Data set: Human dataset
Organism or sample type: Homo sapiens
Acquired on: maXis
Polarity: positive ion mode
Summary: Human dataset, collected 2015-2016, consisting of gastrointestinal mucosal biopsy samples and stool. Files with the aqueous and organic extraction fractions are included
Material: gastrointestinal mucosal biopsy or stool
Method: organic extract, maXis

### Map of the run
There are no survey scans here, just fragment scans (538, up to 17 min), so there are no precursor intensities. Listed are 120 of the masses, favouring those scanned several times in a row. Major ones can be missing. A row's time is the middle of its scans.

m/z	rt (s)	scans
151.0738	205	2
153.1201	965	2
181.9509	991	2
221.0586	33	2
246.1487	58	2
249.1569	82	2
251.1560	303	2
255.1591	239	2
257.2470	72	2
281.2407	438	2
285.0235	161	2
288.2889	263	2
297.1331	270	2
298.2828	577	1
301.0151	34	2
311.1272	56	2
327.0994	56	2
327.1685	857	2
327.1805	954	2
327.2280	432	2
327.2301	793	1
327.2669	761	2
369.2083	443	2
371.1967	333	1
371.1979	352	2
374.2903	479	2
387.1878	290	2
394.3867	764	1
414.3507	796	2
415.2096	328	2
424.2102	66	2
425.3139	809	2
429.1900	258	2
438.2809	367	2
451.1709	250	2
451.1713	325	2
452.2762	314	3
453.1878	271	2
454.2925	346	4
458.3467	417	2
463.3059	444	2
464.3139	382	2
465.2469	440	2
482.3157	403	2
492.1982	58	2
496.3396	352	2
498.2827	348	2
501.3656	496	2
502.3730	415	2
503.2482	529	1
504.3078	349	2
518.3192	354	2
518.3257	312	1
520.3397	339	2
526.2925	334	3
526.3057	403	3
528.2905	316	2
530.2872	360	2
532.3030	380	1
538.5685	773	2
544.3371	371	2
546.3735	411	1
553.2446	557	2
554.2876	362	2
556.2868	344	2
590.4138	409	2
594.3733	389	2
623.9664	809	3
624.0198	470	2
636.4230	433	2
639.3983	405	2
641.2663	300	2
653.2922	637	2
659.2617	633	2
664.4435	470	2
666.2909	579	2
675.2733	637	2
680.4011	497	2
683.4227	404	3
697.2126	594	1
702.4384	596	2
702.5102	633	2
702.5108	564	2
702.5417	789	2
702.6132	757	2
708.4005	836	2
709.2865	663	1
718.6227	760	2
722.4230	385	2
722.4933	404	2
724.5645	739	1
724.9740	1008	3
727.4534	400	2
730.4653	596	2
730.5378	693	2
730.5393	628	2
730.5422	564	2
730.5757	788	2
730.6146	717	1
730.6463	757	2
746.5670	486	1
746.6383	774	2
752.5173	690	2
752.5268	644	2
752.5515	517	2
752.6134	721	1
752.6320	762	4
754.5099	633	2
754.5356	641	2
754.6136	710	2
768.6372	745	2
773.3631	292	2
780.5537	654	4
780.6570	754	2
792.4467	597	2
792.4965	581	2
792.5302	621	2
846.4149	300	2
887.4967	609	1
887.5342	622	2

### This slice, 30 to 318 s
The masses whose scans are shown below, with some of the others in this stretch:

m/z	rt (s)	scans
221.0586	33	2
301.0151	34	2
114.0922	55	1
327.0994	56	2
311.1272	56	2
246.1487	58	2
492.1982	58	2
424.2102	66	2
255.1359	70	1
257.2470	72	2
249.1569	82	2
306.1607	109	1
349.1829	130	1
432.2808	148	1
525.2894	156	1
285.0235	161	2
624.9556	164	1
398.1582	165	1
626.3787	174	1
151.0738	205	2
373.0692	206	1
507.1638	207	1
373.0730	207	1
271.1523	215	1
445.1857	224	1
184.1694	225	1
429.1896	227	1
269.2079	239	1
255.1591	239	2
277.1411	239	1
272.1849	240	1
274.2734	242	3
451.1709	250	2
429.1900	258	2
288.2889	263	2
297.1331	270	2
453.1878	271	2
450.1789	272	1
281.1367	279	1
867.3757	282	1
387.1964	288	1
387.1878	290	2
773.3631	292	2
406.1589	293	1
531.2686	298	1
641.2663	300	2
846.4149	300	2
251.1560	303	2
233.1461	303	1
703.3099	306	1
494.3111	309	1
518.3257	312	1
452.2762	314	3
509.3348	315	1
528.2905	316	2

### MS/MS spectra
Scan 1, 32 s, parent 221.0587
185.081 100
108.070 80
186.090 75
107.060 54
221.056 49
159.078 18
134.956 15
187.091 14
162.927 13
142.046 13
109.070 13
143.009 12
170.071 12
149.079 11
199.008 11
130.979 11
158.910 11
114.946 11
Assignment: Tentative composition C10H10ClN4+. Confidence 0.57.
Peak assignments:
- 107.060: C6H7N2+ loss of C4H3ClN2
- 170.071: C10H8N3+ loss of H2ClN
- 185.081: C10H9N4+ loss of HCl
- 221.056: C10H10ClN4+ (precursor)
Chance of each structure for C10H9ClN4 [M+H]+:
- Cc1cc2cc3n(c2nn1)N=C(Cl)CC3 14%
- something else 86%

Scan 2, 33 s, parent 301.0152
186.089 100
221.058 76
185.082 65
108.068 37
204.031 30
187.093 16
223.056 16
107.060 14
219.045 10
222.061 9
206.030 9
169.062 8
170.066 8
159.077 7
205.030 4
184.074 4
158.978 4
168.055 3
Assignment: Mass differences fit SO3 to 221.058. Ranked ion formulas (unconfirmed): C10H10ClN4O3S+ 0.09.

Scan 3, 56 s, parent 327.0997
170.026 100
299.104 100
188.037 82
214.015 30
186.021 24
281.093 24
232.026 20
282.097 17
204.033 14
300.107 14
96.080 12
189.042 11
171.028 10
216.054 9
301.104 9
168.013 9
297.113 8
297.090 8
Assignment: Mass differences fit CO to 299.104, CH2O2 to 281.093. Low-mass fragments fit 96.080 C6H10N+.

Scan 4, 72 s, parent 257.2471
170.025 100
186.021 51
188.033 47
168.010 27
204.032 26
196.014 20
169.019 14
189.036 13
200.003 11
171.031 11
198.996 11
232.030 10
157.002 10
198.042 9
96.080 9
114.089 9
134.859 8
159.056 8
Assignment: Tentative composition C16H33O2+. Much of the strong signal is not assigned to this ion.

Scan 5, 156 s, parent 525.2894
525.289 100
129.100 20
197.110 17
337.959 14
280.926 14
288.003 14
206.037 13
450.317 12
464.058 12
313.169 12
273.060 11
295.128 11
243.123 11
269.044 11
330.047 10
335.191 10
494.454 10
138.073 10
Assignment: Tentative composition C22H46NaO12+. Another ion of the same compound would help confirm this.

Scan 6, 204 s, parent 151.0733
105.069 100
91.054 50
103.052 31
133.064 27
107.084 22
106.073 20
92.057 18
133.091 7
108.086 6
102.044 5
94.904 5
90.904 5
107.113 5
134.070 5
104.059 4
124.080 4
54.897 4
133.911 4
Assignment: Mass differences fit CO2 to 107.084. Low-mass fragments fit 105.069 C8H9+.

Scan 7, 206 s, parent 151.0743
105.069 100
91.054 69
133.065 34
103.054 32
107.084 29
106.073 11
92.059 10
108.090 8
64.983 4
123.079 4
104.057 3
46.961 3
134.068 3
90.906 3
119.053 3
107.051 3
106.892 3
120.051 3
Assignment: Ion C9H11O2+, likely [M+H]+ of C9H10O2; structure open. Confidence 0.99. Class: Benzene and substituted derivatives.
Peak assignments:
- 91.054: C7H7+ loss of C2H4O2
- 103.054: C8H7+ loss of CH4O2
- 105.069: C8H9+ loss of CH2O2
- 133.065: C9H9O+ loss of H2O
Chance of each structure for C9H10O2 [M+H]+:
- 3,5-dimethylbenzoic acid, Cc1cc(C)cc(C(=O)O)c1 12%
- 3,4-Dimethylbenzoic acid, Cc1ccc(C(=O)O)cc1C 5%
- 2,4-dimethylbenzoic acid, Cc1ccc(C(=O)O)c(C)c1 4%
- something else 79%

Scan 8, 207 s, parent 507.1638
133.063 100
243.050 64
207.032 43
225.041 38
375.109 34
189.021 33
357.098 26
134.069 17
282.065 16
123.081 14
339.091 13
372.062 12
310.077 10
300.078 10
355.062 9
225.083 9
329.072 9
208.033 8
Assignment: Low-mass fragments fit 123.081 C8H11O+.

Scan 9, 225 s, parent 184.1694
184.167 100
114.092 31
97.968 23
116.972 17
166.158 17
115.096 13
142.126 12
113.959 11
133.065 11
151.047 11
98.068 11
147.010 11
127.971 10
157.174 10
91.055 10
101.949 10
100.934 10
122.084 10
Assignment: Ion C11H22NO+, likely [M+H]+ of C11H21NO; structure open.

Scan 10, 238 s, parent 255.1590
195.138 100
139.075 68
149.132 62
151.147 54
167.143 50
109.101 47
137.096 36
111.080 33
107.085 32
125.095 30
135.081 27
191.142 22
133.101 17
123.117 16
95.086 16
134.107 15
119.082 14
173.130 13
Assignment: Ion formula C14H23O4+; adduct and structure open. Confidence 0.99.
Peak assignments:
- 95.086: C7H11+ loss of C7H12O4
- 107.085: C8H11+ loss of C6H12O4
- 109.101: C8H13+ loss of C6H10O4
- 111.080: C7H11O+ loss of C7H12O3
- 123.117: C9H15+ loss of C5H8O4
- 125.095: C8H13O+ loss of C6H10O3
- 133.101: C10H13+ loss of C4H10O4
- 135.081: C9H11O+ loss of C5H12O3
- 137.096: C9H13O+ loss of C5H10O3
- 139.075: C8H11O2+ loss of C6H12O2
- 149.132: C11H17+ loss of C3H6O4
- 151.147: C11H19+ loss of C3H4O4
- 167.143: C11H19O+ loss of C3H4O3
- 191.142: C13H19O+ loss of CH2O2 + H2O
- 195.138: C12H19O2+ loss of C2H4O2

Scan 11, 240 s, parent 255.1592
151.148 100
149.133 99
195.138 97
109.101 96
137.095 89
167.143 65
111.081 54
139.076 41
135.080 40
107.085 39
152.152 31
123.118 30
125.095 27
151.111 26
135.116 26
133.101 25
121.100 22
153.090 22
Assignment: Ion C14H23O4+, likely [M+H]+ of C14H22O4; structure open. Confidence 0.88.
Peak assignments:
- 107.085: C8H11+ loss of C6H12O4
- 109.101: C8H13+ loss of C6H10O4
- 111.081: C7H11O+ loss of C7H12O3
- 121.100: C9H13+ loss of C5H10O4
- 123.118: C9H15+ loss of C5H8O4
- 125.095: C8H13O+ loss of C6H10O3
- 133.101: C10H13+ loss of C4H10O4
- 135.080: C9H11O+ loss of C5H12O3
- 135.116: C10H15+ loss of C4H8O4
- 137.095: C9H13O+ loss of C5H10O3
- 139.076: C8H11O2+ loss of C6H12O2
- 149.133: C11H17+ loss of C3H6O4
- 151.111: C10H15O+ loss of C4H8O3
- 151.148: C11H19+ loss of C3H4O4
- 153.090: C9H13O2+ loss of C5H10O2
- 167.143: C11H19O+ loss of C3H4O3
- 195.138: C12H19O2+ loss of C2H4O2

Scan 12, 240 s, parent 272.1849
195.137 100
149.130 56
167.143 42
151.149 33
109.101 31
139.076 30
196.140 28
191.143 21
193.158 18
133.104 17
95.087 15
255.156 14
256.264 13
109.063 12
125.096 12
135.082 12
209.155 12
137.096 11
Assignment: Comes out with scan 11, and together they fit one molecule, C14H22O4, as [M+H]+ there and [M+NH4]+ here. So this ion is probably C14H26NO4+.
Peak assignments:
- 109.101: C8H13+ loss of C6H13NO4
- 125.096: C8H13O+ loss of C6H13NO3
- 137.096: C9H13O+ loss of C5H13NO3
- 139.076: C8H11O2+ loss of C6H15NO2
- 167.143: C11H19O+ loss of C3H7NO3
- 191.143: C13H19O+
- 193.158: C13H21O+ loss of CH5NO3
- 195.137: C12H19O2+ loss of C2H7NO2
- 209.155: C13H21O2+ loss of CH5NO2

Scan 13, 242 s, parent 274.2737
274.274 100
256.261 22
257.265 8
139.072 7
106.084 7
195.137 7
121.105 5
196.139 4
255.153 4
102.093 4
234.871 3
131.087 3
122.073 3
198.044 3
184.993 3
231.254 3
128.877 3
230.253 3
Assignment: Ion formula C16H36NO2+; adduct and structure open.

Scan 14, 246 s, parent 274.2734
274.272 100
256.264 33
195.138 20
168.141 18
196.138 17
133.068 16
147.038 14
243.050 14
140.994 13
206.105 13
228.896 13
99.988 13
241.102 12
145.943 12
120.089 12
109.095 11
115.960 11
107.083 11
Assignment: Tentative composition C16H36NO2+. Much of the strong signal is not assigned to this ion.

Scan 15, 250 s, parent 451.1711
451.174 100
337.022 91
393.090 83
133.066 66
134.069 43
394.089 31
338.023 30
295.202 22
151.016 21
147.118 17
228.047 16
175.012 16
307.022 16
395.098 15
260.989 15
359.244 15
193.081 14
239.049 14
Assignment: Ion formula C24H28NaO7+; adduct and structure open. Another ion of the same compound would help confirm this. Much of the strong signal is not assigned to this ion.

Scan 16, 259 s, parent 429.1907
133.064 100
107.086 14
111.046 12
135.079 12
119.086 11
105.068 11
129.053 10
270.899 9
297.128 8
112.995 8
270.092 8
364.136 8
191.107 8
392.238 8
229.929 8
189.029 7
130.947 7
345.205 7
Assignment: Tentative composition C24H29O7+. Confidence 0.86.
Peak assignments:
- 107.086: C8H11+
- 119.086: C9H11+
- 129.053: C6H9O3+
- 133.064: C9H9O+
- 135.079: C9H11O+
- 191.107: C12H15O2+
- 297.128: C22H17O+
- 345.205: C21H29O4+ loss of C3O3

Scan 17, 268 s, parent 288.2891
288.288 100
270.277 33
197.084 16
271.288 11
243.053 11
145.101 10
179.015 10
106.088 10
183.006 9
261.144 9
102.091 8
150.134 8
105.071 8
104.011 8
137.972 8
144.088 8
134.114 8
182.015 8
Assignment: Tentative composition C17H38NO2+.

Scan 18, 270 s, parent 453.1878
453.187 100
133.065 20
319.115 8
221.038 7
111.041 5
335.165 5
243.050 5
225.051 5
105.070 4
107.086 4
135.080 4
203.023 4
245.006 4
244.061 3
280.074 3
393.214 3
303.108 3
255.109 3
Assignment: Tentative composition C24H30NaO7+. This scan alone may not settle the call. Confidence 0.77.
Peak assignments:
- 105.070: C8H9+
- 107.086: C8H11+
- 111.041: C4H8NaO2+
- 133.065: C9H9O+
- 135.080: C9H11O+
- 225.051: C12H10NaO3+
- 243.050: C10H11O7+
- 335.165: C22H23O3+
- 453.187: C24H30NaO7+ (precursor)

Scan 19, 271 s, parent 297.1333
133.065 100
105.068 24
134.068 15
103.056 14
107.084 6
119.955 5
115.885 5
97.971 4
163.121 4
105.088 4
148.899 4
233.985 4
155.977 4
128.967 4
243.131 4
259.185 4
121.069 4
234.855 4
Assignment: Ion C15H21O6+, likely [M+H]+ of C15H20O6; structure open. This scan alone may not settle the call. Confidence 0.72.
Peak assignments:
- 107.084: C8H11+ loss of C7H10O6
- 133.065: C9H9O+ loss of C6H12O5

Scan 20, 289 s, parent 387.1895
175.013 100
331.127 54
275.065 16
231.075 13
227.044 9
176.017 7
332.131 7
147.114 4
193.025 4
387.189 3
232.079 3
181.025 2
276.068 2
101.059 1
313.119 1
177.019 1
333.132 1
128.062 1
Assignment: Tentative composition C21H27N2O5+. This scan alone may not settle the call. Confidence 0.74.
Peak assignments:
- 193.025: C8H5N2O4+ loss of C13H22O
- 227.044: C12H7N2O3+ loss of C9H20O2
- 231.075: C12H11N2O3+ loss of C9H16O2
- 275.065: C13H11N2O5+ loss of C8H16
- 331.127: C17H19N2O5+ loss of C4H8
- 387.189: C21H27N2O5+ (precursor)

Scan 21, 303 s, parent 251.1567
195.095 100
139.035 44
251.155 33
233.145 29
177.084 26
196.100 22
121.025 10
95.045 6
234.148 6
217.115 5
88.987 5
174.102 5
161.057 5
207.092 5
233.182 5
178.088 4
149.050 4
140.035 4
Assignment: Mass differences fit H2O to 233.145, C4H8 to 195.095.

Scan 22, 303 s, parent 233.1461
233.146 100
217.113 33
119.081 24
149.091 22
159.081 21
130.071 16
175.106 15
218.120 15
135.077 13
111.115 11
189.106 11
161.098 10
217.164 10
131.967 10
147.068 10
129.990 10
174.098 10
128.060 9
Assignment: Unknown.

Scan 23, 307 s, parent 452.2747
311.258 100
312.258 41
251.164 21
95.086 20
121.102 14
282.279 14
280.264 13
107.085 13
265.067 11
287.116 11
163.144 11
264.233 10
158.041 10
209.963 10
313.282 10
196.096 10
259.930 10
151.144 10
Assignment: Fragments are those of a lysophosphatidylethanolamine. Mass fits LPE 16:1, C21H42NO7P, as [M+H]+.
Peak assignments:
- 95.086: C7H11+
- 107.085: C8H11+
- 196.096: C10H14NO3+
- 264.233: C17H30NO+
- 280.264: C18H34NO+ loss of C3H9O6P
- 282.279: C18H36NO+ loss of C3H7O6P
- 311.258: C19H35O3+ loss of C2H8NO4P

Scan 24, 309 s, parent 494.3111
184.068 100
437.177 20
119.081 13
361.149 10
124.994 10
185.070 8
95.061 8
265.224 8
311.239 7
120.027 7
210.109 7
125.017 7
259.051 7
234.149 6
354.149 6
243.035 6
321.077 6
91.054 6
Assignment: Low-mass fragments fit 95.061 C5H7N2+, 91.054 C7H7+.

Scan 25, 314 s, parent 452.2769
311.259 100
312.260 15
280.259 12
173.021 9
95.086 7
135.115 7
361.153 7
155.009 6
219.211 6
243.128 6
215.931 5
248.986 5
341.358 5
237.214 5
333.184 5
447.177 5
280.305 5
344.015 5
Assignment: [M+H]+ of LPE 16:1, C21H42NO7P (rule-based lipid annotation).
Peak assignments:
- 95.086: C7H11+
- 135.115: C10H15+
- 155.009: C3H8O5P+
- 173.021: C3H10O6P+
- 219.211: C16H27+
- 311.259: C19H35O3+ loss of C2H8NO4P

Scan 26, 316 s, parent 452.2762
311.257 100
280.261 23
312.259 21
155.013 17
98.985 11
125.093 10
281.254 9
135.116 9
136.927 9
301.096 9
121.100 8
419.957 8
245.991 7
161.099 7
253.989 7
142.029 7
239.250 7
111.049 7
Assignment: [M+H]+ of LPE 16:1, C21H42NO7P (rule-based lipid annotation).
Peak assignments:
- 98.985: H4O4P+
- 121.100: C9H13+
- 135.116: C10H15+
- 280.261: C18H34NO+ loss of C3H9O6P
- 311.257: C19H35O3+ loss of C2H8NO4P

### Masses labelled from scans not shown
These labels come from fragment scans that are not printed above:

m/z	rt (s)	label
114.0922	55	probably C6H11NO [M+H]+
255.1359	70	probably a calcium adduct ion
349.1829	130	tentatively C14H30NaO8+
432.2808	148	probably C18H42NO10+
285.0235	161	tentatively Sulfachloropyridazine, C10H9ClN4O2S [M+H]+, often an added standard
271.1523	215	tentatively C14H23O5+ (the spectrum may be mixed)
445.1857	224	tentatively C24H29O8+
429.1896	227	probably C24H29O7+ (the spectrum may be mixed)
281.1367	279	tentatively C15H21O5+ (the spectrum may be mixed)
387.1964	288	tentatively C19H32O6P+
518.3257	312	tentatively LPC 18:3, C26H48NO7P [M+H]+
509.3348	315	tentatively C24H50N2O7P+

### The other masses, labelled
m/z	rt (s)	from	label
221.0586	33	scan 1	tentatively C10H10ClN4+
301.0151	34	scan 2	unknown
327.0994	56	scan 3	unknown
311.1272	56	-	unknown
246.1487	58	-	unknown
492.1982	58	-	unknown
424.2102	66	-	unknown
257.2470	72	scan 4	tentatively C16H33O2+ (the spectrum may be mixed)
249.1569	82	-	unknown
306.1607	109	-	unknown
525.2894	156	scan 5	tentatively C22H46NaO12+
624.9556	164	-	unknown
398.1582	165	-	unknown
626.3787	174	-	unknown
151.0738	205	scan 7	probably C9H10O2 [M+H]+
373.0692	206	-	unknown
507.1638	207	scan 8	unknown
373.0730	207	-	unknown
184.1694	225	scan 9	probably C11H21NO [M+H]+
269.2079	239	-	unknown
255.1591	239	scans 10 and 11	probably C14H22O4 [M+H]+
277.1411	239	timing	probably [M+Na]+ of the molecule that gives 255.1591 (C14H22O4)
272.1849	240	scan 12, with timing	probably [M+NH4]+ of the molecule that gives 255.1591 (C14H22O4)
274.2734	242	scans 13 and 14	probably C16H36NO2+
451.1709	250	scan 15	probably C24H28NaO7+ (the spectrum may be mixed)
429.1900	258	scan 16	tentatively C24H29O7+
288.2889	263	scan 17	tentatively C17H38NO2+
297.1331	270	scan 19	probably C15H20O6 [M+H]+
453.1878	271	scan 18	tentatively C24H30NaO7+
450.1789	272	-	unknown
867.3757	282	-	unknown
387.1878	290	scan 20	tentatively C21H27N2O5+
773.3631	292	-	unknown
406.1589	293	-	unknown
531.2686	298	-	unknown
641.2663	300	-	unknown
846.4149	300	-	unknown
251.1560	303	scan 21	unknown
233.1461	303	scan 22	unknown
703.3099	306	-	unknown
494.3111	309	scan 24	unknown
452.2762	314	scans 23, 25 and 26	LPE 16:1, C21H42NO7P [M+H]+
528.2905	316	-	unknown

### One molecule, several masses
- At 239 s, 3 masses probably come from one molecule, C14H22O4: 255.1591 [M+H]+, 277.1411 [M+Na]+ and 272.1849 [M+NH4]+.